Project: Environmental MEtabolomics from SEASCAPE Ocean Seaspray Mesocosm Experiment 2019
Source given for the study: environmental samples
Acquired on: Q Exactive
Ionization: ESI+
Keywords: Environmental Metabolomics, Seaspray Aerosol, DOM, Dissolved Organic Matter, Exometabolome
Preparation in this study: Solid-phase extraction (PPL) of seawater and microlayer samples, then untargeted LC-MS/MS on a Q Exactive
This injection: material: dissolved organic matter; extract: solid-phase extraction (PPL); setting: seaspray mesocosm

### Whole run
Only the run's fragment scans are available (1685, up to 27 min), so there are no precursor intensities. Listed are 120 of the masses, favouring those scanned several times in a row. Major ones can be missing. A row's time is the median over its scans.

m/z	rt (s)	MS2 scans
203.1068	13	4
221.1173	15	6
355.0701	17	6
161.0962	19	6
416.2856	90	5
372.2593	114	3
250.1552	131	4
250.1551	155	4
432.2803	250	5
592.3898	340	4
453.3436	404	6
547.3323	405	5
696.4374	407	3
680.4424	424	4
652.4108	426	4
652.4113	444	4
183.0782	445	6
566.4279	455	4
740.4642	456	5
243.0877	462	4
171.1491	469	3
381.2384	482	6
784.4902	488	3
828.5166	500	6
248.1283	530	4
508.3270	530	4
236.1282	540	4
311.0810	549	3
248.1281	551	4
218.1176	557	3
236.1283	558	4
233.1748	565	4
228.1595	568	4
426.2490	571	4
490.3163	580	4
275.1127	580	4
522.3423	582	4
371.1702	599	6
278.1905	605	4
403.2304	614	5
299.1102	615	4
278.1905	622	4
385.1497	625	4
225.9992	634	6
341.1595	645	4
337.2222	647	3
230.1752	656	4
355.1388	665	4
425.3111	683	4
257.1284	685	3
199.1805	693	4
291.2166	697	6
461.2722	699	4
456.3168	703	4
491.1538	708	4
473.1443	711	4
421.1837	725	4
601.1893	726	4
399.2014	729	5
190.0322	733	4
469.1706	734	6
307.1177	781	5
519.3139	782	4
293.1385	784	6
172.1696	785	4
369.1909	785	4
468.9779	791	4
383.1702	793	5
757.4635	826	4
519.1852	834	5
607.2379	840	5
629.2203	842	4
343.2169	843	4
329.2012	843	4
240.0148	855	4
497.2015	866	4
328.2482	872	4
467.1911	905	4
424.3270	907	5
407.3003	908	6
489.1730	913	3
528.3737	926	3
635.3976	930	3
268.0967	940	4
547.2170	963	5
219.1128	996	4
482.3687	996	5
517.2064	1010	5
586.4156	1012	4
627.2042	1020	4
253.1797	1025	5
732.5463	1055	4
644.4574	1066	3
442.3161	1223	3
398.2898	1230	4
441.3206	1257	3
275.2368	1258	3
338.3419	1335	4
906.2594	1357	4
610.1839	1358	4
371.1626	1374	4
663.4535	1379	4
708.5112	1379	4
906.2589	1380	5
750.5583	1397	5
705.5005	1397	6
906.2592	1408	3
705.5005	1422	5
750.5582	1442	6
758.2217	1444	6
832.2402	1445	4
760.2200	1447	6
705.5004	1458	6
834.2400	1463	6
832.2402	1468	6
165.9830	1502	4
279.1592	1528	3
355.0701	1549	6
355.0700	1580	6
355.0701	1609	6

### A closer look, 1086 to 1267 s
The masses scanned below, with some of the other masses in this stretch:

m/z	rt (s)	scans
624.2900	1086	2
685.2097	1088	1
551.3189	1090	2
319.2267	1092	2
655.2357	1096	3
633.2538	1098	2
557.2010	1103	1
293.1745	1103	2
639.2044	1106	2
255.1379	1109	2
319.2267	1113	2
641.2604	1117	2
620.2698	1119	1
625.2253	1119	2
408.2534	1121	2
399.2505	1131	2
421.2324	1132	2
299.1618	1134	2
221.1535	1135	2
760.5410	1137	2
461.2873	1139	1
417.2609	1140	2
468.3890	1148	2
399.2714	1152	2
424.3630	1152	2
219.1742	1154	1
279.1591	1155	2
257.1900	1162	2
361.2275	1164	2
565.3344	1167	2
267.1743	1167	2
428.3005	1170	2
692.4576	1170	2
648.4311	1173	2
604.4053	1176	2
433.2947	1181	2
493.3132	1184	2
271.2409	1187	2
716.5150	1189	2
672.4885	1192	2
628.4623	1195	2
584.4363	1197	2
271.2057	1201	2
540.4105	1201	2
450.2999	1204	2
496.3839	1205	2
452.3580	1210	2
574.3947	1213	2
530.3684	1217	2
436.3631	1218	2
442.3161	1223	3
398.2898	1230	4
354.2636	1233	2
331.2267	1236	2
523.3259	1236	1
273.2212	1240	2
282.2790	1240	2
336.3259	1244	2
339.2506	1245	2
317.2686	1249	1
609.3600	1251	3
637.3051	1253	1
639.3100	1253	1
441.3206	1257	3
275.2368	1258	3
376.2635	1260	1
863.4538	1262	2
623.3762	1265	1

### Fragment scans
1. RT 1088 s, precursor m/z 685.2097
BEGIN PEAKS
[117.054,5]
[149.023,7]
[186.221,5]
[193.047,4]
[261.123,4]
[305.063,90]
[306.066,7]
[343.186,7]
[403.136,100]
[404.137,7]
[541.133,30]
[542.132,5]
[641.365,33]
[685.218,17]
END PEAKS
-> Ion formula probably C32H38NaO15+. Estimated probability 0.53.
Peaks: 403.136 C19H24NaO8+ | 305.063 C13H14NaO7+ | 193.047 C8H10NaO4+ | 149.023 C8H5O3+ | 117.054 C5H9O3+

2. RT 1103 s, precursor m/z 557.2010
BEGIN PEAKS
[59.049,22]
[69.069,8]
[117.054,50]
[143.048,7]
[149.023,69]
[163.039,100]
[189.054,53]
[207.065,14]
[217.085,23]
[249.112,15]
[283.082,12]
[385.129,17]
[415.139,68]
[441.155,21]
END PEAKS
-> Ion formula probably C29H33O11+. Estimated probability 0.82.
Peaks: 441.155 C24H25O8+ | 415.139 C22H23O8+ | 283.082 C13H15O7+ | 249.112 C14H17O4+ | 217.085 C13H13O3+ | 207.065 C11H11O4+ | 189.054 C11H9O3+ | 163.039 C9H7O3+ | 149.023 C8H5O3+ | 143.048 C10H7O+ | 117.054 C5H9O3+ | 69.069 C5H9+ | 59.049 C3H7O+

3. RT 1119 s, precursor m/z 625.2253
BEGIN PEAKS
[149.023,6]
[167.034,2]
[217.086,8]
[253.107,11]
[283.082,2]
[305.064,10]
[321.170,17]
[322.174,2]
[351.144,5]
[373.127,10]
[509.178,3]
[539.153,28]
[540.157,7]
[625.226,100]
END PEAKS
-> Ion formula probably C31H38NaO12+. Estimated probability 0.53.
Peaks: 625.226 precursor | 373.127 C20H21O7+ | 351.144 C18H23O7+ | 321.170 C18H25O5+ | 253.107 C13H17O5+ | 217.086 C13H13O3+ | 167.034 C8H7O4+ | 149.023 C8H5O3+

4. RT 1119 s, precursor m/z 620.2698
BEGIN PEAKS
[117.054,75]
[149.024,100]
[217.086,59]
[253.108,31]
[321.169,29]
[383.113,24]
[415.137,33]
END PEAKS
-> Ion formula probably C31H42NO12+. Estimated probability 0.51.
Peaks: 415.137 C22H23O8+ | 383.113 C21H19O7+ | 321.169 C18H25O5+ | 217.086 C13H13O3+ | 149.024 C8H5O3+ | 117.054 C5H9O3+

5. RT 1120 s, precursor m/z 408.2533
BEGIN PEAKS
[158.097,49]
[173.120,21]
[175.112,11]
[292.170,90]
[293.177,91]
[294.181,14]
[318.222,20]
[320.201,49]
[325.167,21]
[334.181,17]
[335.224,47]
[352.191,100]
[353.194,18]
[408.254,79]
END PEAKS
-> C26H34NO3+; most likely C26H33NO3 as [M+H]+. No structure assigned. Estimated probability 0.87.
Peaks: 408.254 precursor | 352.191 C22H26NO3+ | 335.224 C23H29NO+• | 325.167 C20H23NO3+• | 320.201 C22H26NO+ | 318.222 C23H28N+ | 293.177 C20H23NO+• | 292.170 C20H22NO+ | 175.112 C12H15O+ | 173.120 C12H15N+• | 158.097 C11H12N+

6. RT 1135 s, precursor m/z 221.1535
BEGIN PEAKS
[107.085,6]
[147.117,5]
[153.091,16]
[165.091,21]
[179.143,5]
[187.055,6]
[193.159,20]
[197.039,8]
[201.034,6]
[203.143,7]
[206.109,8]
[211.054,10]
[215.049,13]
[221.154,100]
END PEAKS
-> C14H21O2+; most likely C14H20O2 as [M+H]+. No structure assigned. Estimated probability 0.87.
Peaks: 221.154 precursor | 203.143 C14H19O+ | 193.159 C13H21O+ | 179.143 C12H19O+ | 165.091 C10H13O2+ | 153.091 C9H13O2+ | 147.117 C11H15+ | 107.085 C8H11+

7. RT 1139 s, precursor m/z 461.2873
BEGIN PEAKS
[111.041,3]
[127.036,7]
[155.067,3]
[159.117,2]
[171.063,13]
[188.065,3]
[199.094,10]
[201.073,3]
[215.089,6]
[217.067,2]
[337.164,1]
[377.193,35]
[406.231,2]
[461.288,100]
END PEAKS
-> Ion formula probably C25H42NaO6+. Estimated probability 0.58.
Peaks: 461.288 precursor | 377.193 C19H30NaO6+ | 215.089 C8H16NaO5+ | 201.073 C7H14NaO5+ | 199.094 C8H16NaO4+ | 171.063 C6H12NaO4+ | 159.117 C12H15+ | 155.067 C6H12NaO3+ | 127.036 C4H8NaO3+ | 111.041 C4H8NaO2+

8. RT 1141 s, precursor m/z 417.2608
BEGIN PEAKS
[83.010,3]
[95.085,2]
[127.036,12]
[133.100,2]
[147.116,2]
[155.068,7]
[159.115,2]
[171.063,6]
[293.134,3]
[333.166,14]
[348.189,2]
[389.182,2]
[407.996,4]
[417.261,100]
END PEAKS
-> Ion formula probably C23H38NaO5+. Estimated probability 0.51.
Peaks: 417.261 precursor | 333.166 C17H26NaO5+ | 171.063 C6H12NaO4+ | 155.068 C6H12NaO3+ | 127.036 C4H8NaO3+ | 95.085 C7H11+ | 83.010 C2H4NaO2+

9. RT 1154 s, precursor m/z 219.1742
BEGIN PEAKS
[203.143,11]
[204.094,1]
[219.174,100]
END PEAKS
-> Ion formula C15H23O+; adduct and structure open. A better scan would help confirm this. Estimated probability 0.97.
Peaks: 219.174 precursor | 203.143 C14H19O+

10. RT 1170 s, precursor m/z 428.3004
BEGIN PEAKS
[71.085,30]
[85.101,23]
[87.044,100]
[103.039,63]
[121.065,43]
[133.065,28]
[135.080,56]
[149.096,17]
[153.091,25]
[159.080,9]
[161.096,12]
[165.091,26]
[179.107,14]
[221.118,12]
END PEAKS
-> Tentatively 2-[2-[2-[2-(4-nonylphenoxy)ethoxy]ethoxy]ethoxy]acetic acid, CCCCCCCCCc1ccc(OCCOCCOCCOCC(=O)O)cc1 or a related isomer (C23H38O6, [M+NH4]+). Estimated probability 0.51.
Peaks: 179.107 C11H15O2+ | 165.091 C10H13O2+ | 161.096 C11H13O+ | 159.080 C11H11O+ | 153.091 C9H13O2+ | 149.096 C10H13O+ | 135.080 C9H11O+ | 133.065 C9H9O+ | 121.065 C8H9O+ | 103.039 C4H7O3+ | 87.044 C4H7O2+ | 85.101 C6H13+ | 71.085 C5H11+
Chance of each structure for C23H38O6 [M+NH4]+: 2-[2-[2-[2-(4-nonylphenoxy)ethoxy]ethoxy]ethoxy]acetic acid, CCCCCCCCCc1ccc(OCCOCCOCCOCC(=O)O)cc1 11% | CCC(C)CCC(CC)c1ccc(OCCOCCOCCOCC(=O)O)cc1 8% | none of these 81%

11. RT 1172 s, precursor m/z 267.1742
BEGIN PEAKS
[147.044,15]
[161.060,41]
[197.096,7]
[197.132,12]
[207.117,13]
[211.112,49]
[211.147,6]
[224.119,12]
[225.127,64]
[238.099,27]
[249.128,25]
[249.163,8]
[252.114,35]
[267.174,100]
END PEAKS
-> Ion formula C19H23O+; adduct and structure open. A better scan would help confirm this. Estimated probability 0.98.
Peaks: 267.174 precursor | 249.163 C19H21+ | 225.127 C16H17O+ | 224.119 C16H16O+• | 211.147 C16H19+ | 211.112 C15H15O+ | 207.117 C16H15+ | 197.132 C15H17+ | 197.096 C14H13O+

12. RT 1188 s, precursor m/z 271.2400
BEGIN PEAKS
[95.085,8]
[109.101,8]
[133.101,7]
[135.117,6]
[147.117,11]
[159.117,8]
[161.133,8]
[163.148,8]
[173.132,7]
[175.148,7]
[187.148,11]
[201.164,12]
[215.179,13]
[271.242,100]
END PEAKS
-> By mass alone: 173.132 C13H17+, 163.148 C12H19+, 135.117 C10H15+, 133.101 C10H13+, 109.101 C8H13+, 95.085 C7H11+.

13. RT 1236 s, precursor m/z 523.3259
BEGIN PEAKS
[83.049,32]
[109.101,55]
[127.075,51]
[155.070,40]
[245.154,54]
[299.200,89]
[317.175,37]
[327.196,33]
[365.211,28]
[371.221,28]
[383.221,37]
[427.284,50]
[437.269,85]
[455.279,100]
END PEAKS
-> C29H47O8+; most likely C29H46O8 as [M+H]+. No structure assigned. Estimated probability 0.75.
Peaks: 455.279 C28H39O5+ | 437.269 C28H37O4+ | 427.284 C27H39O4+ | 317.175 C19H25O4+ | 299.200 C20H27O2+ | 245.154 C16H21O2+ | 155.070 C8H11O3+ | 127.075 C7H11O2+ | 109.101 C8H13+ | 83.049 C5H7O+

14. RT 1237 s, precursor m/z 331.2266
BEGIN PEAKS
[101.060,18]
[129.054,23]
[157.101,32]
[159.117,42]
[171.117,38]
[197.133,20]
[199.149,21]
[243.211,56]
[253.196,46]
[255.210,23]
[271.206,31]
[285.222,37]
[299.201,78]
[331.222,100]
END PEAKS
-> Ion formula C21H31O3+; adduct and structure open. Estimated probability 1.00.
Peaks: 299.201 C20H27O2+ | 285.222 C20H29O+ | 271.206 C19H27O+ | 255.210 C19H27+ | 243.211 C18H27+ | 197.133 C15H17+ | 171.117 C13H15+ | 159.117 C12H15+ | 157.101 C12H13+ | 129.054 C6H9O3+ | 101.060 C5H9O2+

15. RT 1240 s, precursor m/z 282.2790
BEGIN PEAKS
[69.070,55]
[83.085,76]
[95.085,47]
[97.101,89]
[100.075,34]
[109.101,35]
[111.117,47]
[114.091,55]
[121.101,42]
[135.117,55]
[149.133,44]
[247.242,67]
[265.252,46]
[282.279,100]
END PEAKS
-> A weak lead: FA 18:1 amide, C18H35NO, [M+H]+. Estimated probability 0.52.
Peaks: 282.279 precursor | 265.252 C18H33O+ | 247.242 C18H31+ | 149.133 C11H17+ | 135.117 C10H15+ | 121.101 C9H13+ | 114.091 C6H12NO+ | 111.117 C8H15+ | 109.101 C8H13+ | 100.075 C5H10NO+ | 97.101 C7H13+ | 95.085 C7H11+ | 83.085 C6H11+ | 69.070 C5H9+

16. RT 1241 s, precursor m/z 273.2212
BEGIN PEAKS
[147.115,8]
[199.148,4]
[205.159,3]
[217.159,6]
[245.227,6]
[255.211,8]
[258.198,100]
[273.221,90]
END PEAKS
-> Ion formula C19H29O+; adduct and structure open. Estimated probability 1.00.
Peaks: 273.221 precursor | 258.198 C18H26O+• | 255.211 C19H27+ | 245.227 C18H29+ | 217.159 C15H21O+ | 199.148 C15H19+

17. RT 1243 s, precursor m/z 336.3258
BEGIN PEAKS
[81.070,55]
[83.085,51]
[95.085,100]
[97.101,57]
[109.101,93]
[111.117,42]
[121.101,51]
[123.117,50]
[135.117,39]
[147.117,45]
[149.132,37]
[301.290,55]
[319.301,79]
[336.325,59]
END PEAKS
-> C22H42NO+; most likely C22H41NO as [M+H]+. No structure assigned. Estimated probability 0.93.
Peaks: 336.325 precursor | 149.132 C11H17+ | 147.117 C11H15+ | 135.117 C10H15+ | 123.117 C9H15+ | 121.101 C9H13+ | 111.117 C8H15+ | 109.101 C8H13+ | 97.101 C7H13+ | 95.085 C7H11+ | 83.085 C6H11+ | 81.070 C6H9+

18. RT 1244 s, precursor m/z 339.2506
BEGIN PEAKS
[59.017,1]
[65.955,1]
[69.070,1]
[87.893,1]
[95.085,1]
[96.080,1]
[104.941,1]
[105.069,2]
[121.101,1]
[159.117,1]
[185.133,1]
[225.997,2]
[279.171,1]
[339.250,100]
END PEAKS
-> Ion formula probably C18H36NaO4+. A better scan would help confirm this.

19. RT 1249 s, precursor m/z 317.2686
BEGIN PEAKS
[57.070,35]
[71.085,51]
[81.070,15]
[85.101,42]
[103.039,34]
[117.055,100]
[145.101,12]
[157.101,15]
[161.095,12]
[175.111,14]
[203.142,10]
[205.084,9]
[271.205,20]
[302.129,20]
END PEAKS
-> C18H37O4+; most likely C18H36O4 as [M+H]+. No structure assigned. Estimated probability 0.94.
Peaks: 145.101 C11H13+ | 117.055 C5H9O3+ | 103.039 C4H7O3+ | 85.101 C6H13+ | 81.070 C6H9+ | 71.085 C5H11+ | 57.070 C4H9+

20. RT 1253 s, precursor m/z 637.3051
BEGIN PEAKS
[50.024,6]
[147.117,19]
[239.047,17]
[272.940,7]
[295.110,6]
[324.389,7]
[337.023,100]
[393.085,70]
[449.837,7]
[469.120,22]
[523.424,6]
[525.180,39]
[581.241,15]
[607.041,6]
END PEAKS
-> [M+H]+ of C33H50O8P2; best candidate, uncertain: CC(C)(C)c1ccc(OP2(=O)OCC3(CO2)COP(=O)(Oc2ccc(C(C)(C)C)cc2C(C)(C)C)OC3)c(C(C)(C)C)c1. Estimated probability 0.61.
Peaks: 581.241 C29H43O8P2+ | 525.180 C25H35O8P2+ | 393.085 C15H23O8P2+ | 337.023 C11H15O8P2+ | 295.110 C15H20O4P+ | 239.047 C11H12O4P+ | 147.117 C11H15+
Chance of each structure for C33H50O8P2 [M+H]+: CC(C)(C)c1ccc(OP2(=O)OCC3(CO2)COP(=O)(Oc2ccc(C(C)(C)C)cc2C(C)(C)C)OC3)c(C(C)(C)C)c1 61% | none of these 39%

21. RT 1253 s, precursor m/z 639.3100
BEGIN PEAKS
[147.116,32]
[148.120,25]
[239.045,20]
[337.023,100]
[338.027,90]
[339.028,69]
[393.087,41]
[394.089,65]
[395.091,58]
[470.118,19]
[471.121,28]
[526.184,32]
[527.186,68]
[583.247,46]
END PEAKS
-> Neutral losses: C4H8 to 583.247. By mass alone: 147.116 C11H15+.

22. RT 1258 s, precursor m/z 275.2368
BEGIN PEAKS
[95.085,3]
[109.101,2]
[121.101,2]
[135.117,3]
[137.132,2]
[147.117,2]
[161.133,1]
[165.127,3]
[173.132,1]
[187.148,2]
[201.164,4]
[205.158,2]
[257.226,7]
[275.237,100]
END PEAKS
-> Ion formula C19H31O+; adduct and structure open. Estimated probability 1.00.
Peaks: 275.237 precursor | 257.226 C19H29+ | 205.158 C14H21O+ | 201.164 C15H21+ | 187.148 C14H19+ | 173.132 C13H17+ | 165.127 C11H17O+ | 161.133 C12H17+ | 147.117 C11H15+ | 137.132 C10H17+ | 135.117 C10H15+ | 121.101 C9H13+ | 109.101 C8H13+ | 95.085 C7H11+

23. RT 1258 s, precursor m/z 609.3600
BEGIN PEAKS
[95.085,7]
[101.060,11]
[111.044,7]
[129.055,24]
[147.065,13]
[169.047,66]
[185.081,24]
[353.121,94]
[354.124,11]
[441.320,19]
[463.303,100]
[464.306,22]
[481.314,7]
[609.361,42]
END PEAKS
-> Ion formula probably C31H54NaO10+.
Peaks: 609.361 precursor | 481.314 C25H46NaO7+ | 463.303 C25H44NaO6+ | 441.320 C25H45O6+ | 353.121 C15H22NaO8+ | 185.081 C9H13O4+ | 169.047 C6H10NaO4+ | 147.065 C6H11O4+ | 129.055 C6H9O3+ | 111.044 C6H7O2+ | 101.060 C5H9O2+ | 95.085 C7H11+

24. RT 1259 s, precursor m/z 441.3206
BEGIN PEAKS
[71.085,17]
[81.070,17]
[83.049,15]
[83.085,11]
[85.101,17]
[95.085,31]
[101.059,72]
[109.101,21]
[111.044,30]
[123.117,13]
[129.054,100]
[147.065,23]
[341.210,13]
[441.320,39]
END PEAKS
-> Ion formula probably C25H45O6+.
Peaks: 441.320 precursor | 147.065 C6H11O4+ | 129.054 C6H9O3+ | 123.117 C9H15+ | 111.044 C6H7O2+ | 109.101 C8H13+ | 101.059 C5H9O2+ | 95.085 C7H11+ | 85.101 C6H13+ | 83.085 C6H11+ | 83.049 C5H7O+ | 81.070 C6H9+ | 71.085 C5H11+

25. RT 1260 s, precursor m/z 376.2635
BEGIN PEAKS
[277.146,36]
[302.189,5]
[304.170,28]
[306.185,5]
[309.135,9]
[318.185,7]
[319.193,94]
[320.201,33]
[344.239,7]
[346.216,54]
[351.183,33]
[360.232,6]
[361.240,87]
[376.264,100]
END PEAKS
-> Ion formula C26H34NO+; adduct and structure open. Estimated probability 0.98.
Peaks: 376.264 precursor | 361.240 C25H31NO+• | 360.232 C25H30NO+ | 346.216 C24H28NO+ | 320.201 C22H26NO+ | 319.193 C22H25NO+• | 318.185 C22H24NO+ | 306.185 C21H24NO+ | 304.170 C21H22NO+ | 302.189 C22H24N+ | 277.146 C19H19NO+•

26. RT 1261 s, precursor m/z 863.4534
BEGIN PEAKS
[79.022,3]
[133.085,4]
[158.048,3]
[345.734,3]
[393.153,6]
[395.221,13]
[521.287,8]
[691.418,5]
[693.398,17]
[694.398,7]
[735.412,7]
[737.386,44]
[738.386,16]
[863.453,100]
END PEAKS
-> C47H68NaO13+; most likely C47H68O13 as [M+Na]+. No structure assigned. Another ion of the same compound would help confirm this. Estimated probability 0.87.
Peaks: 863.453 precursor | 737.386 C40H58NaO11+ | 521.287 C30H42NaO6+ | 395.221 C25H31O4+ | 393.153 C20H25O8+

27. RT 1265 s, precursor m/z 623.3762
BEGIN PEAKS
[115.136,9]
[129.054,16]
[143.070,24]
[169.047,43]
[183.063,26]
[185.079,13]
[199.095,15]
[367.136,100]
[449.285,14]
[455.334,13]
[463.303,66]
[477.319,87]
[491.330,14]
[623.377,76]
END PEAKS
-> Ion formula probably C32H56NaO10+.
Peaks: 623.377 precursor | 477.319 C26H46NaO6+ | 463.303 C25H44NaO6+ | 455.334 C24H48NaO6+ | 367.136 C16H24NaO8+ | 199.095 C10H15O4+ | 183.063 C7H12NaO4+ | 169.047 C6H10NaO4+ | 143.070 C7H11O3+ | 129.054 C6H9O3+

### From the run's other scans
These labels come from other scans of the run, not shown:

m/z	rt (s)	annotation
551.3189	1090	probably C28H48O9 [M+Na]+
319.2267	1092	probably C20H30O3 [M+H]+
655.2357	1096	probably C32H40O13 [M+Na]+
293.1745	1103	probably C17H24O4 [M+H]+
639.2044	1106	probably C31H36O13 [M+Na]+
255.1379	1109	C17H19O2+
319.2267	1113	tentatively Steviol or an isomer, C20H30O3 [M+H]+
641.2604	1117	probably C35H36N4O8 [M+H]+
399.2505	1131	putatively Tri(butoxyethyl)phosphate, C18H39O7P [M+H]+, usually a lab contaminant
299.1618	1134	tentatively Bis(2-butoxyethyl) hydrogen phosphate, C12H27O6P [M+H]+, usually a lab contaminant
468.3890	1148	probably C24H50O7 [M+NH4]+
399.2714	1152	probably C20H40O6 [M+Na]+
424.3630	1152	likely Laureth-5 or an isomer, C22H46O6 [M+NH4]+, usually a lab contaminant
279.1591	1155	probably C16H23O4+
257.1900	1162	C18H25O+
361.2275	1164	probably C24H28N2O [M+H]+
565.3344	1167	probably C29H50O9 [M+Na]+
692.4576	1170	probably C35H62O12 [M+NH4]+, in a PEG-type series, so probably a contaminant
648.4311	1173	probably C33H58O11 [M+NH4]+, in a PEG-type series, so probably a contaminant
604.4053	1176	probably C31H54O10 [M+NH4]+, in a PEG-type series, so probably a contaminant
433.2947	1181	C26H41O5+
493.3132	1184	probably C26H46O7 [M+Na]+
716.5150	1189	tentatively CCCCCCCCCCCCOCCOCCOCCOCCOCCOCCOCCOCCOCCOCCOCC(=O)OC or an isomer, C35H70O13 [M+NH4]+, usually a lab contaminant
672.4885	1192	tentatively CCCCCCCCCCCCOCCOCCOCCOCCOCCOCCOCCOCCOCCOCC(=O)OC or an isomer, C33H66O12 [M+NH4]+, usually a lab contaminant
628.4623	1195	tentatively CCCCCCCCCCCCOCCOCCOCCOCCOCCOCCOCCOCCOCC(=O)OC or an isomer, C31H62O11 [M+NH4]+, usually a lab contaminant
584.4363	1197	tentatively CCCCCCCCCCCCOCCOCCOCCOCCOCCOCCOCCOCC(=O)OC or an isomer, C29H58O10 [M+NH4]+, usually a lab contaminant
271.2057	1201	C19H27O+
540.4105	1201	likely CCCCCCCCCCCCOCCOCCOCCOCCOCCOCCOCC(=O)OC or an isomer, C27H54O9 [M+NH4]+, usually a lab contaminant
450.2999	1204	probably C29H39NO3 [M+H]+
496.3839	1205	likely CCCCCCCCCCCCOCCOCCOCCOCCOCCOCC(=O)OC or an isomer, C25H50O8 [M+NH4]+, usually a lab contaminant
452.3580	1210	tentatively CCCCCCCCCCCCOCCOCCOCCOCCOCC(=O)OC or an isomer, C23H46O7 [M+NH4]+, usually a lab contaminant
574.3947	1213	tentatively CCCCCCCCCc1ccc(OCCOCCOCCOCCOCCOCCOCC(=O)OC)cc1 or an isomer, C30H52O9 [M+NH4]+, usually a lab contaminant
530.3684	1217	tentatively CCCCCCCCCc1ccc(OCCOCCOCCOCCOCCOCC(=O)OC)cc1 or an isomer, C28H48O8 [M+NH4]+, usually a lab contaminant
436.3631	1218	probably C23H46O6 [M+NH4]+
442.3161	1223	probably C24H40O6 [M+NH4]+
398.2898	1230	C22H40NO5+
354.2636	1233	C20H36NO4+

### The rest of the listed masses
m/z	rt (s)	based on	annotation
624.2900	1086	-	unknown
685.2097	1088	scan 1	tentatively C32H38NaO15+
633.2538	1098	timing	probably [M+H]+ of the molecule that gives 655.2357 (C32H40O13)
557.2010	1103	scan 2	tentatively C29H33O11+
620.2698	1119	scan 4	tentatively C31H42NO12+
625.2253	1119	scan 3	tentatively C31H38NaO12+
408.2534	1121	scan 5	probably C26H33NO3 [M+H]+
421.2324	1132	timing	probably [M+Na]+ of the molecule that gives 399.2505 (putatively Tri(butoxyethyl)phosphate), usually a lab contaminant
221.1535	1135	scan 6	probably C14H20O2 [M+H]+
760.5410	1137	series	likely an ethoxylated polymer, one of a series 44.026 Da apart in neutral mass
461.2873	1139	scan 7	tentatively C25H42NaO6+
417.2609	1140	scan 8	tentatively C23H38NaO5+
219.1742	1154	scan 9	probably C15H23O+
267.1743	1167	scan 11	probably C19H23O+
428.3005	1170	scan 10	tentatively 2-[2-[2-[2-(4-nonylphenoxy)ethoxy]ethoxy]ethoxy]acetic acid or an isomer, C23H38O6 [M+NH4]+, usually a lab contaminant
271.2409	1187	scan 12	unknown
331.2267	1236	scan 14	C21H31O3+
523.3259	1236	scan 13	probably C29H46O8 [M+H]+
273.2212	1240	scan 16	C19H29O+
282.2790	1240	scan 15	tentatively FA 18:1 amide, C18H35NO [M+H]+, usually a lab contaminant
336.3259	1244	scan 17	probably C22H41NO [M+H]+
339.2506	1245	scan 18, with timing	probably [M+Na]+ of the molecule that gives 317.2686 (C18H36O4)
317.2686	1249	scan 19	probably C18H36O4 [M+H]+
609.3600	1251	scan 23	tentatively C31H54NaO10+
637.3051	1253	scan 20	tentatively CC(C)(C)c1ccc(OP2(=O)OCC3(CO2)COP(=O)(Oc2ccc(C(C)(C)C)cc2C(C)(C)C)OC3)c(C(C)(C)C)c1, C33H50O8P2 [M+H]+, usually a lab contaminant
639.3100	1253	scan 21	unknown
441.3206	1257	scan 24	tentatively C25H45O6+
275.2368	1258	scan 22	C19H31O+
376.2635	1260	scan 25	C26H34NO+
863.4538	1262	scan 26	probably C47H68O13 [M+Na]+
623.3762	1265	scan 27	tentatively C32H56NaO10+

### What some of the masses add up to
- At 1096 s, 2 masses probably come from one molecule, C32H40O13: 655.2357 [M+Na]+ and 633.2538 [M+H]+.
- At 1131 s, 2 masses probably come from one molecule, putatively Tri(butoxyethyl)phosphate (C18H39O7P), usually a lab contaminant: 399.2505 [M+H]+ and 421.2324 [M+Na]+.
- At 1249 s, 2 masses probably come from one molecule, C18H36O4: 317.2686 [M+H]+ and 339.2506 [M+Na]+.